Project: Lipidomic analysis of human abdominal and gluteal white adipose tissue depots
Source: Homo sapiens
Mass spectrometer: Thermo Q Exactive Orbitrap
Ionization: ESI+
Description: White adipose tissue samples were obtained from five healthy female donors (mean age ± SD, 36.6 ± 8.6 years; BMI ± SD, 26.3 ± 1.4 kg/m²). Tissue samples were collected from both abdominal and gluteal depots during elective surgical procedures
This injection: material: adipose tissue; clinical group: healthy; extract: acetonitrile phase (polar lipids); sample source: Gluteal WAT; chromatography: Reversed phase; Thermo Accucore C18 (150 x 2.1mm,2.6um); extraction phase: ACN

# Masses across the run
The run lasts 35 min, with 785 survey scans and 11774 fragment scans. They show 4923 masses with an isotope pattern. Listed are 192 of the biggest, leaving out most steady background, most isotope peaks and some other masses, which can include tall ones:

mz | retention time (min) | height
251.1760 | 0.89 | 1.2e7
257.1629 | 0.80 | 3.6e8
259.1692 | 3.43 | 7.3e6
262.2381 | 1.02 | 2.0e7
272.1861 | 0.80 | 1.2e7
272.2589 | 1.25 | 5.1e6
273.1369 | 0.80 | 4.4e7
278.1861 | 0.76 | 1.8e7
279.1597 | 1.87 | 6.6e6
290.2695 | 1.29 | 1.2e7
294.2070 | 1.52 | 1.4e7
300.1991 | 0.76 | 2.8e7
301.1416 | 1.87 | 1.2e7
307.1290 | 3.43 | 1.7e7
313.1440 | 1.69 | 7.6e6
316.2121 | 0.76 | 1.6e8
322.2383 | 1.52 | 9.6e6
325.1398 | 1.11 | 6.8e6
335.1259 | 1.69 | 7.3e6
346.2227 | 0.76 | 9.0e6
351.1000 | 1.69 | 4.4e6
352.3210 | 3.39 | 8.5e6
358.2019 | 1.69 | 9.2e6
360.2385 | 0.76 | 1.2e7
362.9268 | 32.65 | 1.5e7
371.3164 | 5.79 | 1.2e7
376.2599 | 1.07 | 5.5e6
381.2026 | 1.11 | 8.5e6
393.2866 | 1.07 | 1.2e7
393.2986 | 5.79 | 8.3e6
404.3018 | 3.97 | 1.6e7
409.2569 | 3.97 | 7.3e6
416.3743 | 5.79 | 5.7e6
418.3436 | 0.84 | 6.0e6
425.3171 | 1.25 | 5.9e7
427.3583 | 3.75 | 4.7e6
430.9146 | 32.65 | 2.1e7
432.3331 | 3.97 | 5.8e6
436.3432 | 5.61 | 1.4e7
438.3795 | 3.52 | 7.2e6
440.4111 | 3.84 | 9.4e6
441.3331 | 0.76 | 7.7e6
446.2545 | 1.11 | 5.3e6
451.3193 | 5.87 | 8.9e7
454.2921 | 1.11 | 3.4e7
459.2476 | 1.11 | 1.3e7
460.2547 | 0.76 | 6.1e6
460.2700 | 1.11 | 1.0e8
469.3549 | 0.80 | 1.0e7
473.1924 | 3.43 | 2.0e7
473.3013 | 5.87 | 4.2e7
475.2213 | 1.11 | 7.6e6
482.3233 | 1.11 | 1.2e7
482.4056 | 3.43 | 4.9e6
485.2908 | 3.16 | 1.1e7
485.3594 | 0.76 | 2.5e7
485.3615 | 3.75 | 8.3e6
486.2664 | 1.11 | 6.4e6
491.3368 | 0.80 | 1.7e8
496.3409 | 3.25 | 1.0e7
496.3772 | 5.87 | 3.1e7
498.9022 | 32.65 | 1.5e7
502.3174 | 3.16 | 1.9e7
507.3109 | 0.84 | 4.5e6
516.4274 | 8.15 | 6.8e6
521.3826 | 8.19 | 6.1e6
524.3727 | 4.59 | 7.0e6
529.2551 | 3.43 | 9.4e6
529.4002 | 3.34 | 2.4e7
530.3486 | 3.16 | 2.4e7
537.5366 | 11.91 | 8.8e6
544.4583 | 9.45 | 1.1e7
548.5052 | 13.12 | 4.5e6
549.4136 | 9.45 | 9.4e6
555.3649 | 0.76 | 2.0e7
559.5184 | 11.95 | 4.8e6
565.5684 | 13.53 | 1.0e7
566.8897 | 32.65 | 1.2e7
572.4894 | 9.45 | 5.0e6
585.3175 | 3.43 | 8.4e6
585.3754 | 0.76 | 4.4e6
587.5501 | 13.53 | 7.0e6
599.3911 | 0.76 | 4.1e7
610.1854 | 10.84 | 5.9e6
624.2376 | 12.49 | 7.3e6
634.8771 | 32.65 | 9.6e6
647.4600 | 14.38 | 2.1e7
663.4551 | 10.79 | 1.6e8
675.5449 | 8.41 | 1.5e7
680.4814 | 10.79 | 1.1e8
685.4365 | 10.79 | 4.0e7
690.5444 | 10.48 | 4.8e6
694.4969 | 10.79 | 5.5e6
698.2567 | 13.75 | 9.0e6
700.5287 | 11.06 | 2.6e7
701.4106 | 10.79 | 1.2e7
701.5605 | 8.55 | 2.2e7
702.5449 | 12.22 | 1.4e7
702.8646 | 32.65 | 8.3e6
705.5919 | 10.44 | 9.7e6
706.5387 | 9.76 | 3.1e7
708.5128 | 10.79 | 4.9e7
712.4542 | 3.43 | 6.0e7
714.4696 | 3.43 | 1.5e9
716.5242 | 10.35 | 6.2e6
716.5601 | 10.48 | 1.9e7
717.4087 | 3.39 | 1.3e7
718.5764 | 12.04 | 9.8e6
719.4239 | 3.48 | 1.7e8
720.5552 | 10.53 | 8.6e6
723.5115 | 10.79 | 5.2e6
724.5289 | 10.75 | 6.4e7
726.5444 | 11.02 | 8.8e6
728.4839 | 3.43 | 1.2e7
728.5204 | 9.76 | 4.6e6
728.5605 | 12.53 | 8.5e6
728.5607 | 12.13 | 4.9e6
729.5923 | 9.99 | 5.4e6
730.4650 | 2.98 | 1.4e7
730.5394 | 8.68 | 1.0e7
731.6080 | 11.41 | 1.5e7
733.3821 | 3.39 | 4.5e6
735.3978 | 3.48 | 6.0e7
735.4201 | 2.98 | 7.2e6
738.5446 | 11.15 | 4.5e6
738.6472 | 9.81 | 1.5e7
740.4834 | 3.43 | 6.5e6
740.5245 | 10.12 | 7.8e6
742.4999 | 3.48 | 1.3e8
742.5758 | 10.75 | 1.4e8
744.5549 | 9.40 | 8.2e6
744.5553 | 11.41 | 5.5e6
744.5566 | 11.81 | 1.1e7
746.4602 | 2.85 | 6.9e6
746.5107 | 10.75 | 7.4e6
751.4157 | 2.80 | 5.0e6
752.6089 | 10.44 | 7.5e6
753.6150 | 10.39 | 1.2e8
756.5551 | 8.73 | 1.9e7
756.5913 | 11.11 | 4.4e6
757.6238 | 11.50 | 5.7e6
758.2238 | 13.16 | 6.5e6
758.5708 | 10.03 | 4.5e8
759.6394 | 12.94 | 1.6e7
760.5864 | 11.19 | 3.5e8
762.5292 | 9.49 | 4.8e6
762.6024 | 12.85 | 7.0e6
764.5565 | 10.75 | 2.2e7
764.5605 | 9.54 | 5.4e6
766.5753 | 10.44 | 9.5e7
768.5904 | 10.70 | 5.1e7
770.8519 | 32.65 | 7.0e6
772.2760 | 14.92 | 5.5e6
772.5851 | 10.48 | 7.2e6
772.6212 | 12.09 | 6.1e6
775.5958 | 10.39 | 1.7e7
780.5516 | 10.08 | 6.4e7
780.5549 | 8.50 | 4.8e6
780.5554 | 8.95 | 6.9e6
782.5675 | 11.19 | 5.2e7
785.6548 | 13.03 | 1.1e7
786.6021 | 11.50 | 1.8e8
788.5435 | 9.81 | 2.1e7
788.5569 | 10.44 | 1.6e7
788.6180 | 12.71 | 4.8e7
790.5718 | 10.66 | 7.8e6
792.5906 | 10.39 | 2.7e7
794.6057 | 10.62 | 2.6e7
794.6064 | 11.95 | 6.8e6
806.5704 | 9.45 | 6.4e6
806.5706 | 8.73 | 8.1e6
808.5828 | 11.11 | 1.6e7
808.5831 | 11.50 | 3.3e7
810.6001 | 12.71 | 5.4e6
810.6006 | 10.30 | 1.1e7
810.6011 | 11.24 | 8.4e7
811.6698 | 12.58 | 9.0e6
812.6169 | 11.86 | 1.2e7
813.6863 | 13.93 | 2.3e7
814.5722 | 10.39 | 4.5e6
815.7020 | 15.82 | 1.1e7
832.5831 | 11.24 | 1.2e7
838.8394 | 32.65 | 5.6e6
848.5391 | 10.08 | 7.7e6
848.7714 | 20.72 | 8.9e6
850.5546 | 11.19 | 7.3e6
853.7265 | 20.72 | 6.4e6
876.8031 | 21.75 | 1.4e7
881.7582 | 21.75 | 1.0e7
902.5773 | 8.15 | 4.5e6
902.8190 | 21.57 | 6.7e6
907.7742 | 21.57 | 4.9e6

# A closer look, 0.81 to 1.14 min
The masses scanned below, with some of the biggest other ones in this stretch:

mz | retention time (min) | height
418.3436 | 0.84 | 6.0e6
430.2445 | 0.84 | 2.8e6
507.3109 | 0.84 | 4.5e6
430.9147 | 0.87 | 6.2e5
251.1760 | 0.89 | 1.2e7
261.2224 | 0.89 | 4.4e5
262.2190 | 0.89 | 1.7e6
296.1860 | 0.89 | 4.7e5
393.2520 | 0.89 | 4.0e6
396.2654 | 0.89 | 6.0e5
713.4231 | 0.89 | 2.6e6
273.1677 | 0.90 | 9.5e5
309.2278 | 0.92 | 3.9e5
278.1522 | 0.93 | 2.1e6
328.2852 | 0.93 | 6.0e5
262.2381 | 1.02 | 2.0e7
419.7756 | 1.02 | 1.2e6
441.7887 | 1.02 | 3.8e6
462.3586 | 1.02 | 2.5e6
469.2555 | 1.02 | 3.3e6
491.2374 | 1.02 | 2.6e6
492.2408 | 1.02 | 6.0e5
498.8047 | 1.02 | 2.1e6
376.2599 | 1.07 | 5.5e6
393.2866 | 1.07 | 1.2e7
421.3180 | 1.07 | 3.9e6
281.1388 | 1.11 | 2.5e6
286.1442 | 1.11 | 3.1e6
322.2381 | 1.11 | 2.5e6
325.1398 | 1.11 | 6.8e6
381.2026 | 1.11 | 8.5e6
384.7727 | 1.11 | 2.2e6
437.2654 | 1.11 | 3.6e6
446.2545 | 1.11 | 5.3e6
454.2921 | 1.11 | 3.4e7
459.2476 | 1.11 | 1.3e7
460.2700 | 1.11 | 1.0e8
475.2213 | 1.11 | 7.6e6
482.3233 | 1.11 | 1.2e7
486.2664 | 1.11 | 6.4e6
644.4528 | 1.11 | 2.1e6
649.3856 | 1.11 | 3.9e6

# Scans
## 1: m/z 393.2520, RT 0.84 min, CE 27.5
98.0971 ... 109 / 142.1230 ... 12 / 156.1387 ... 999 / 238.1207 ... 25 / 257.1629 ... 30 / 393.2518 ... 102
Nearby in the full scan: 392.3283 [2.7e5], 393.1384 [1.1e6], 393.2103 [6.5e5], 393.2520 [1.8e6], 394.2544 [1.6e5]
Fragments with one fitting formula: 156.1387 C9H18NO+, 98.0971 C6H12N+. Candidate ion formulas, none certain: C18H38N2O5P+ 0.15. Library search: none.

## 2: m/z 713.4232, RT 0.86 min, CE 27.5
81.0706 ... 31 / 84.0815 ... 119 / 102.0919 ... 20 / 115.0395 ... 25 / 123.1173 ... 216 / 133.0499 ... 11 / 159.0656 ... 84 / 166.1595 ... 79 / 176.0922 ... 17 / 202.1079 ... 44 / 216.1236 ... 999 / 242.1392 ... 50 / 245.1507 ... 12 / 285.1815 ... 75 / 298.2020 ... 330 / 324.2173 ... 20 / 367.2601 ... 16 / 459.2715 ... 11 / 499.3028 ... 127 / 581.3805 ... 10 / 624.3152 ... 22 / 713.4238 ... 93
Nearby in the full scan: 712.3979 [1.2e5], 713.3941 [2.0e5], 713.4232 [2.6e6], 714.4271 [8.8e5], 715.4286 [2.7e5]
Best ion formula, uncertain: C36H61N2O12+.
Assigned peaks: 84.0815: C5H10N+; 123.1173: C9H15+; 159.0656: C7H11O4+; 166.1595: C11H20N+; 202.1079: C9H16NO4+; 216.1236: C10H18NO4+; 242.1392: C12H20NO4+; 285.1815: C14H25N2O4+; 298.2020: C16H28NO4+; 499.3028: C25H43N2O8+; 713.4238: precursor

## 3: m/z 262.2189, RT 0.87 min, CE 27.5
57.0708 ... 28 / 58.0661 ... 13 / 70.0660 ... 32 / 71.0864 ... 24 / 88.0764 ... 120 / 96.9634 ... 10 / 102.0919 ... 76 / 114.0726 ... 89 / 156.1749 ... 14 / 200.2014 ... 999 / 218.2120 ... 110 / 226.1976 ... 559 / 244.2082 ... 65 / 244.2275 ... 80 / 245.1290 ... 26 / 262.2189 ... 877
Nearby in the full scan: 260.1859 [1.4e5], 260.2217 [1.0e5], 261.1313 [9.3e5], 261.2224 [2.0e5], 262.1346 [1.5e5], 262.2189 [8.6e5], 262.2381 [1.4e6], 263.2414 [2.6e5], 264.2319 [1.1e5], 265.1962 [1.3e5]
Precursor loses 2 H2O to 226.1976. Fragments with one fitting formula: 102.0919 C5H12NO+, 88.0764 C4H10NO+. No formula scored well. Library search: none. The spectrum may be mixed.

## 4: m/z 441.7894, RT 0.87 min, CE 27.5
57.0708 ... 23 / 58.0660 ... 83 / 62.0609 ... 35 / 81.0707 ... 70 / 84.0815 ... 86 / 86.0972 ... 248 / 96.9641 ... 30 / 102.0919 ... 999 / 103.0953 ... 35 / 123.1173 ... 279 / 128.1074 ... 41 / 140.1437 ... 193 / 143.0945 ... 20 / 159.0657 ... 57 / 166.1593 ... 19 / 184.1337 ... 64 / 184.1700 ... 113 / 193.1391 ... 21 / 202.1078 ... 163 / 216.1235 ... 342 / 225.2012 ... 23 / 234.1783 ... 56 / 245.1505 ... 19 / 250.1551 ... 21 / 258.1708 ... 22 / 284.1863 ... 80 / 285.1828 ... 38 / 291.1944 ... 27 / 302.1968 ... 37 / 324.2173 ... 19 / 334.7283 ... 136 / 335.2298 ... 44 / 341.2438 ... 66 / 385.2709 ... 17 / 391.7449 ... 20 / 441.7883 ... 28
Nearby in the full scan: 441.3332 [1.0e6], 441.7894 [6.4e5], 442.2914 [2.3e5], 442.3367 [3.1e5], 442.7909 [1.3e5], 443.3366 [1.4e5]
Likely multiply charged ion. This ion alone may not settle the call. The spectrum may be mixed.

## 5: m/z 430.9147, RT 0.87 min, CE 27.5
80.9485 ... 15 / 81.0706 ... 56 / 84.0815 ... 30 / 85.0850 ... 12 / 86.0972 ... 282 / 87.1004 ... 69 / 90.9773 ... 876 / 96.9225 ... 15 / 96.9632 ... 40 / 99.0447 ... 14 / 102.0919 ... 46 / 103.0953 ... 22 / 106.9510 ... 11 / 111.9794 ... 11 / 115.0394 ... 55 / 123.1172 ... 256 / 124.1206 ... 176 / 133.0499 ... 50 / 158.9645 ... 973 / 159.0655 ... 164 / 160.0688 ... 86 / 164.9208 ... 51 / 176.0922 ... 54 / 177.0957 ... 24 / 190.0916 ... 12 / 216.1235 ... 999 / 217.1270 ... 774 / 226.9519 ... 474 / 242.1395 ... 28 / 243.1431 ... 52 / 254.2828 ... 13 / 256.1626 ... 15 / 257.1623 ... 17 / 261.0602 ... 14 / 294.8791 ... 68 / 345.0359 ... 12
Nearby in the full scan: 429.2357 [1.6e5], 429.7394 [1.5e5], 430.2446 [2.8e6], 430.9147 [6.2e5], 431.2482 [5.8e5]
Likely salt cluster ion. This ion alone may not settle the call.

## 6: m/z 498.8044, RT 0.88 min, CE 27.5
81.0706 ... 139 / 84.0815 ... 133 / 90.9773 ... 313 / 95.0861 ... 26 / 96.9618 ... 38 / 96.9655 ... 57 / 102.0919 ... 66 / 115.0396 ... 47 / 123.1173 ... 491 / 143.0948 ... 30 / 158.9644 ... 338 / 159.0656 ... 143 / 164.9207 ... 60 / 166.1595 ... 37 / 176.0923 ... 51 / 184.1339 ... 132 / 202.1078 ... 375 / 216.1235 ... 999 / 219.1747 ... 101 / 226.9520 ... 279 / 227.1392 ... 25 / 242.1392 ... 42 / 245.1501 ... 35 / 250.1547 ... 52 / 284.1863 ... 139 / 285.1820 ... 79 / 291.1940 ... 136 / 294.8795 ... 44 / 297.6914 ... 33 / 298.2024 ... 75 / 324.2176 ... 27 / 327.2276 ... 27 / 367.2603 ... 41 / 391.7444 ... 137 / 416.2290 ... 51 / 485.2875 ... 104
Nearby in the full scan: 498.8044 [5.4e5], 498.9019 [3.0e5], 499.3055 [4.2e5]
Likely multiply charged ion. This ion alone may not settle the call.

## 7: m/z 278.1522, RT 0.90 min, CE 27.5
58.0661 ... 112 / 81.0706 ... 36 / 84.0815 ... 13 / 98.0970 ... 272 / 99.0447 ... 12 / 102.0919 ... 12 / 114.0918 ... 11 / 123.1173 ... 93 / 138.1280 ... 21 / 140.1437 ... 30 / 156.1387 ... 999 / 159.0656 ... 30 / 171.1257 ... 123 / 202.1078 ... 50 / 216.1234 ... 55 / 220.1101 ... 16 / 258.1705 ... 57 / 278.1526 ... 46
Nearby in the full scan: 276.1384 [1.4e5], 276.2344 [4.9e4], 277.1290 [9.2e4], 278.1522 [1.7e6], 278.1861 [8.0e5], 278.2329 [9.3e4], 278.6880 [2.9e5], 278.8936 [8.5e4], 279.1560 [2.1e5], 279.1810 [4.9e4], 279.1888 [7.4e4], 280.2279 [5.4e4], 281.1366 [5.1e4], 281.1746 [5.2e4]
Candidate ion formulas, none certain: C12H25NO4P+ 0.87. Assuming C12H25NO4P+: fragment formulas: 156.1387 C9H18NO+, 123.1173 C9H15+, 98.0970 C6H12N+, 58.0661 C3H8N+. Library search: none.

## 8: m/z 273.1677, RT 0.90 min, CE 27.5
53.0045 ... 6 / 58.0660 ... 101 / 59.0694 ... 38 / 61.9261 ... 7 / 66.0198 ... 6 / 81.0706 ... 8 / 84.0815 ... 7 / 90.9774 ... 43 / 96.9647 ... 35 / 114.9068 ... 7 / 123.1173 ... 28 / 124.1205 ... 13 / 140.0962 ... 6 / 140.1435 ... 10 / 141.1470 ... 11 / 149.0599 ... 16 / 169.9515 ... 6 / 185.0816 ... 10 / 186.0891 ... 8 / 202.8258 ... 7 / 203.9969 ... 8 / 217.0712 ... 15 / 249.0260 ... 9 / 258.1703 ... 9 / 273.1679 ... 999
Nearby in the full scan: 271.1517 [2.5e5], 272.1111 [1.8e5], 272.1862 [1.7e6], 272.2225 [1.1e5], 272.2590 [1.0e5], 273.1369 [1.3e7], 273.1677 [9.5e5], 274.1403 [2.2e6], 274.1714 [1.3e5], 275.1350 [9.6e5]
Ion formula C12H26NaO5+; adduct and structure open. This ion alone may not settle the call. The spectrum may be mixed.

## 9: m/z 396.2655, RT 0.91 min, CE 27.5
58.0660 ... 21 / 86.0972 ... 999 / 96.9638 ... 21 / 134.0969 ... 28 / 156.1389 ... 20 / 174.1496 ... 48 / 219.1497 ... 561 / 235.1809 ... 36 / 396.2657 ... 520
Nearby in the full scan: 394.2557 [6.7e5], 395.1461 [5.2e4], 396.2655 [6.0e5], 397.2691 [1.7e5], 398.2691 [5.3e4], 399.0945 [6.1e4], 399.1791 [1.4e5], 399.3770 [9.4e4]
[M]+ of C24H34N3O2; best candidate, uncertain: bis[2-(2,6-dimethylanilino)-2-oxoethyl]-diethylazanium, CC[N+](CC)(CC(=O)Nc1c(C)cccc1C)CC(=O)Nc1c(C)cccc1C.
Candidates for C24H34N3O2 [M]+, with the chance of each: 0.61 bis[2-(2,6-dimethylanilino)-2-oxoethyl]-diethylazanium, CC[N+](CC)(CC(=O)Nc1c(C)cccc1C)CC(=O)Nc1c(C)cccc1C; 0.39 something else
Assigned peaks: 86.0972: C5H12N+; 174.1496: C9H20NO2+; 219.1497: C13H19N2O+; 396.2657: precursor

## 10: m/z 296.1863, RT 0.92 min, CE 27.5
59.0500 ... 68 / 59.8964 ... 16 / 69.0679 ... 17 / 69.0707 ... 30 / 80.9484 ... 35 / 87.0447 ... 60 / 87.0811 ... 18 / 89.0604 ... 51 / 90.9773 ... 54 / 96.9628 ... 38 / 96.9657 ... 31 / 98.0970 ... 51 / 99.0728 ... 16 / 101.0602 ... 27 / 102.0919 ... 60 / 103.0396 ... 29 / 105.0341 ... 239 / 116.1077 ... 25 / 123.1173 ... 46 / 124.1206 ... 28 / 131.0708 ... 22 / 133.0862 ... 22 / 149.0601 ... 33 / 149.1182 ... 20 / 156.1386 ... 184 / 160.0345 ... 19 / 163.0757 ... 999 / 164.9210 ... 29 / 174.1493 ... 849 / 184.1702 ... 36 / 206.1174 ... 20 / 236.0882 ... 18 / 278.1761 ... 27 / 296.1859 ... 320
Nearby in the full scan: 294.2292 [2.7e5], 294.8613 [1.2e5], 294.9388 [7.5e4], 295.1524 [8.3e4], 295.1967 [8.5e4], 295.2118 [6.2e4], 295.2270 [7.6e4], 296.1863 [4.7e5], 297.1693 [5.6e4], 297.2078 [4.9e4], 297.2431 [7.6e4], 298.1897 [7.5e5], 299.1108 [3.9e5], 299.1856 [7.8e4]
Ion formula C16H26NO4+; adduct and structure open. Likely class: Benzene and substituted derivatives.
Assigned peaks: 59.0500: C3H7O+; 87.0447: C4H7O2+; 98.0970: C6H12N+; 102.0919: C5H12NO+; 105.0341: C7H5O+; 123.1173: C9H15+; 156.1386: C9H18NO+; 163.0757: C10H11O2+; 174.1493: C9H20NO2+; 296.1859: precursor

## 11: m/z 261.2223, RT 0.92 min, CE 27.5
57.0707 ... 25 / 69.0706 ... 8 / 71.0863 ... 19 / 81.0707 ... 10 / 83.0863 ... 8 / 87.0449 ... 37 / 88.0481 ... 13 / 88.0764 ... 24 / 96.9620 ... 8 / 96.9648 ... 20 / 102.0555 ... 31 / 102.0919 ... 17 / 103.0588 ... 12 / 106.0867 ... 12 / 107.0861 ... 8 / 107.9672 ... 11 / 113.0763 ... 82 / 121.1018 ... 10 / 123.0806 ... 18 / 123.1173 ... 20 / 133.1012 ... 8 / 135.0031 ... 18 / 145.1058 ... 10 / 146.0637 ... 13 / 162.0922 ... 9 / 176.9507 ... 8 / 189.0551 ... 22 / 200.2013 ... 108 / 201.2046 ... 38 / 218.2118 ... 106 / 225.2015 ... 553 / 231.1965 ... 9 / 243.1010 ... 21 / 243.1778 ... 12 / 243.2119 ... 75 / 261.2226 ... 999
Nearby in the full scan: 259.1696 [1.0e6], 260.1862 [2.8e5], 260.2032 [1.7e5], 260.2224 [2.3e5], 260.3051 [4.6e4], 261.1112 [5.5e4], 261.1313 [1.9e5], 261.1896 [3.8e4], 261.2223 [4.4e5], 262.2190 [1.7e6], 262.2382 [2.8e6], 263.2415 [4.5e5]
Precursor loses H2O to 243.2119, 2 H2O to 225.2015. No formula scored well. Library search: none.

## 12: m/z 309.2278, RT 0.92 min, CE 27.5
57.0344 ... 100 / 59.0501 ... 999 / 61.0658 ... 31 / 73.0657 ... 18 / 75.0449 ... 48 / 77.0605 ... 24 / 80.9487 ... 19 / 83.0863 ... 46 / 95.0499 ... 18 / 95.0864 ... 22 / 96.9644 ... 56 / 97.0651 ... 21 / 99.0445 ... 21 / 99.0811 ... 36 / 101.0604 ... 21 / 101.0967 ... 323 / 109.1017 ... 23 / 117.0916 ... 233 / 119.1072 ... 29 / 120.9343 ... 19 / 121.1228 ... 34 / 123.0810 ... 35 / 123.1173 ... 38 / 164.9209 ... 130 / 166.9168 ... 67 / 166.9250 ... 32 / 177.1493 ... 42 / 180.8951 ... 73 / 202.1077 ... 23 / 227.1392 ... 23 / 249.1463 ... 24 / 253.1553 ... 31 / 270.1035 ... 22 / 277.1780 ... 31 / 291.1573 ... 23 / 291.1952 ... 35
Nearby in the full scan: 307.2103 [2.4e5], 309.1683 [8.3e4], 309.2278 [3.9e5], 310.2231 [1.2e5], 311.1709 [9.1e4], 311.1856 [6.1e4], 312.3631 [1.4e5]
Ion C15H33O6+, likely [M+H]+ of C15H32O6; structure open. Likely class: Organooxygen compounds.
Assigned peaks: 57.0344: C3H5O+; 59.0501: C3H7O+; 75.0449: C3H7O2+; 83.0863: C6H11+; 101.0967: C6H13O+; 117.0916: C6H13O2+; 177.1493: C9H21O3+

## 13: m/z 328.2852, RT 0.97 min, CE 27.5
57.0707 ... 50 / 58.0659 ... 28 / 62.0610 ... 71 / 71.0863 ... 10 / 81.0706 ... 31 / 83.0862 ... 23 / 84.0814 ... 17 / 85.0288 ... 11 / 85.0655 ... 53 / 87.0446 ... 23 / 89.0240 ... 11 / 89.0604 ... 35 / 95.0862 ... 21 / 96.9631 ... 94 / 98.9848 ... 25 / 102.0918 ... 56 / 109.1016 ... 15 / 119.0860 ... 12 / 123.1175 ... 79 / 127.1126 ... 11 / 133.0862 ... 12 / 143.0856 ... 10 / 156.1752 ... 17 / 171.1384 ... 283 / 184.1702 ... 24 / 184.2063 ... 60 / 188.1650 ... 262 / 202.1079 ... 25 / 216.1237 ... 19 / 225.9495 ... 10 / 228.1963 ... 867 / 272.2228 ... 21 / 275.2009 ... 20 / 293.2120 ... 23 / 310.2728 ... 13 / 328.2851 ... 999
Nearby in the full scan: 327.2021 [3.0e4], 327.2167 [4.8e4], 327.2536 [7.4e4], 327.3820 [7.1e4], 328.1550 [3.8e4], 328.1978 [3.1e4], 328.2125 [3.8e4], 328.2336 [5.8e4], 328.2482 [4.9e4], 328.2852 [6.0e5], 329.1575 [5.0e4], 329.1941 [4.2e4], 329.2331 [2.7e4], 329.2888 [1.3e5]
Ion C19H38NO3+, likely [M+H]+ of C19H37NO3; structure open.
Assigned peaks: 57.0707: C4H9+; 62.0610: C2H8NO+; 85.0655: C5H9O+; 102.0918: C5H12NO+; 123.1175: C9H15+; 171.1384: C10H19O2+; 184.2063: C12H26N+; 188.1650: C10H22NO2+; 228.1963: C13H26NO2+; 328.2851: precursor

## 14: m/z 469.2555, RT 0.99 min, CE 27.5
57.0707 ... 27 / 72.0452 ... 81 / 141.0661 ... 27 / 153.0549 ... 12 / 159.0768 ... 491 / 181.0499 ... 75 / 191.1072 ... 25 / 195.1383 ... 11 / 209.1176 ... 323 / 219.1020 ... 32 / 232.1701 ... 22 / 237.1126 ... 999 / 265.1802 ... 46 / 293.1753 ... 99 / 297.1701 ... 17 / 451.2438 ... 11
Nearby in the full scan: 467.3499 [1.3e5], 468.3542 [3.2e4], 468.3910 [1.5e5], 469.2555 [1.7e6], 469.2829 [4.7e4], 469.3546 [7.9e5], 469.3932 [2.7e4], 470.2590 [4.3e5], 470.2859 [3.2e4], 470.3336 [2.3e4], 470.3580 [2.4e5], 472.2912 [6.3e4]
Best formula C23H36N2O8 as [M+H]+; not identified further.
Assigned peaks: 72.0452: C3H6NO+; 159.0768: C6H11N2O3+; 181.0499: C9H9O4+; 209.1176: C12H17O3+; 237.1126: C13H17O4+; 265.1802: C16H25O3+; 293.1753: C17H25O4+

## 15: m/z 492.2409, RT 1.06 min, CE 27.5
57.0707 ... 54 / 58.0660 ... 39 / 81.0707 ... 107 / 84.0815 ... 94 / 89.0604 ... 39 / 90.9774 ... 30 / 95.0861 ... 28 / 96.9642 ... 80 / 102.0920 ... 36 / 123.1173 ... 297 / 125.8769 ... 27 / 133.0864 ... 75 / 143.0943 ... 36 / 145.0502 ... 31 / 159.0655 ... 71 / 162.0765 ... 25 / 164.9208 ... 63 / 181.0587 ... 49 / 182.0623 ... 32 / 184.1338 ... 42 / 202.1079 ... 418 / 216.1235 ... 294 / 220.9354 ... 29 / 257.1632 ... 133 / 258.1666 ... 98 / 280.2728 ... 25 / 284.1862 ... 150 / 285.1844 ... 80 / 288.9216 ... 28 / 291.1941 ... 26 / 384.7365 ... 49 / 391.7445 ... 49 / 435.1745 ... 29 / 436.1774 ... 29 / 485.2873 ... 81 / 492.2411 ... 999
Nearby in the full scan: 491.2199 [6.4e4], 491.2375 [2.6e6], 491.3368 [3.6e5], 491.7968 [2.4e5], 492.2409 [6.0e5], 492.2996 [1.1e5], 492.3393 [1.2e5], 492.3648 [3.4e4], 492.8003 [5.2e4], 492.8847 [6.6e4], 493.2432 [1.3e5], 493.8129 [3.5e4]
Fragments with one fitting formula: 162.0765 C6H12NO4+, 159.0655 C7H11O4+, 145.0502 C6H9O4+, 133.0864 C6H13O3+, 123.1173 C9H15+, 102.0920 C5H12NO+, 95.0861 C7H11+, 89.0604 C4H9O2+, 84.0815 C5H10N+. No formula scored well. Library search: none.

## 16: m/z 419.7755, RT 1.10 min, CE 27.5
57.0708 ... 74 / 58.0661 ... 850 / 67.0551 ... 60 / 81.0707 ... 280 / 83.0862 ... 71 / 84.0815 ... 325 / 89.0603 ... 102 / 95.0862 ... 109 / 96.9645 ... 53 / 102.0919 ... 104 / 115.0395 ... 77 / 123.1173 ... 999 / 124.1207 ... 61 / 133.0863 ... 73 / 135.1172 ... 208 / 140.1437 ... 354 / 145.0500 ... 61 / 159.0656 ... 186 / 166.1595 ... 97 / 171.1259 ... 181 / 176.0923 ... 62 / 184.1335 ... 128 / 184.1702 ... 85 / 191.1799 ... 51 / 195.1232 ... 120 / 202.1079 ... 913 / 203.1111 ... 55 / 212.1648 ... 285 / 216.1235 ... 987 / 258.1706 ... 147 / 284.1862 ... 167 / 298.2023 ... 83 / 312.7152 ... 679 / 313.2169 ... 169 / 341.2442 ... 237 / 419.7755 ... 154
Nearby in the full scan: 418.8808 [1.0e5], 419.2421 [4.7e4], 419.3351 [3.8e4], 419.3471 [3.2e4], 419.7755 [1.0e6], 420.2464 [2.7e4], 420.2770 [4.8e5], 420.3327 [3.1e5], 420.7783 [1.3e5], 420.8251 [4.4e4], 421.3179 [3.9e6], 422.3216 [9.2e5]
Likely multiply charged ion. This ion alone may not settle the call.

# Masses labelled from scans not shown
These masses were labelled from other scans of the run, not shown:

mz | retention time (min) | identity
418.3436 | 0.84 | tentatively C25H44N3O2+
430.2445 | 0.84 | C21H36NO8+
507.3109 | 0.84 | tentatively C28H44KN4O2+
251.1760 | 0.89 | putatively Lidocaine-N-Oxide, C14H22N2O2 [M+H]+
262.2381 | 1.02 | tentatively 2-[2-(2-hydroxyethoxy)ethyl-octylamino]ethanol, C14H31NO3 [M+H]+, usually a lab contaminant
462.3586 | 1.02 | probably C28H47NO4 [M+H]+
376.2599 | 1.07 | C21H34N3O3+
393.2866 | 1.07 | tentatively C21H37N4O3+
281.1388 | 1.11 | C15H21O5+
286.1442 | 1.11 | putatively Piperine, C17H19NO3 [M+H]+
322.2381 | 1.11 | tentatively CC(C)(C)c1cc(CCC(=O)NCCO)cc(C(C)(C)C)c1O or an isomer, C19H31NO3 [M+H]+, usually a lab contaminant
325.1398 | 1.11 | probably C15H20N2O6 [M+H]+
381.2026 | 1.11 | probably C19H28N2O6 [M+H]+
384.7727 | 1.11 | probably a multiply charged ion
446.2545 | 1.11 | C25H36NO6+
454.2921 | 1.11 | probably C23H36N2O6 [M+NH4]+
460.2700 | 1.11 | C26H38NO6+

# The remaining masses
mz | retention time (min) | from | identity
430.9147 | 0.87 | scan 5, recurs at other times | probably a salt cluster ion (perhaps background, or a peak's tail)
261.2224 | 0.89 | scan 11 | not assigned
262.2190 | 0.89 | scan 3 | not assigned
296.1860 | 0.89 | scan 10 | C16H26NO4+
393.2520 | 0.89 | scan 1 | not assigned
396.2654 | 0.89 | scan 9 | tentatively bis[2-(2,6-dimethylanilino)-2-oxoethyl]-diethylazanium, C24H34N3O2 [M]+
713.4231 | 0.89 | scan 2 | tentatively C36H61N2O12+
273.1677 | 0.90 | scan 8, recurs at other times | probably C12H26NaO5+ (the spectrum may be mixed) (perhaps background, or a peak's tail)
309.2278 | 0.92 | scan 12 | probably C15H32O6 [M+H]+
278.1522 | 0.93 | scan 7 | not assigned
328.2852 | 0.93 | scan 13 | probably C19H37NO3 [M+H]+
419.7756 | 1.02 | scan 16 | probably a multiply charged ion
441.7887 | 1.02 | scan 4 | probably a multiply charged ion
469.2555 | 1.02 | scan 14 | probably C23H36N2O8 [M+H]+
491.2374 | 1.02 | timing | probably [M+Na]+ of the molecule that gives 469.2555 (C23H36N2O8)
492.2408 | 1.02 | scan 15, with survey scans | probably an isotope peak of 491.2374
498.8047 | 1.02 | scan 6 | probably a multiply charged ion
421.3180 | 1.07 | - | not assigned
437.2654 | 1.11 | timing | probably [M+H]+ of the molecule that gives 454.2921 (C23H36N2O6)
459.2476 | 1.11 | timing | probably [M+Na]+ of the molecule that gives 454.2921 (C23H36N2O6)
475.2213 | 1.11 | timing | probably [M+K]+ of the molecule that gives 454.2921 (C23H36N2O6)
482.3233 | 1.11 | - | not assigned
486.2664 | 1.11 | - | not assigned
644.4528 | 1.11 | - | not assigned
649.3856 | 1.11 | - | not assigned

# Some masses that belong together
- At 1.02 min, 2 masses probably come from one molecule, C23H36N2O8: 469.2555 [M+H]+ and 491.2374 [M+Na]+.
- At 1.11 min, 4 masses probably come from one molecule, C23H36N2O6: 454.2921 [M+NH4]+, 437.2654 [M+H]+, 459.2476 [M+Na]+ and 475.2213 [M+K]+.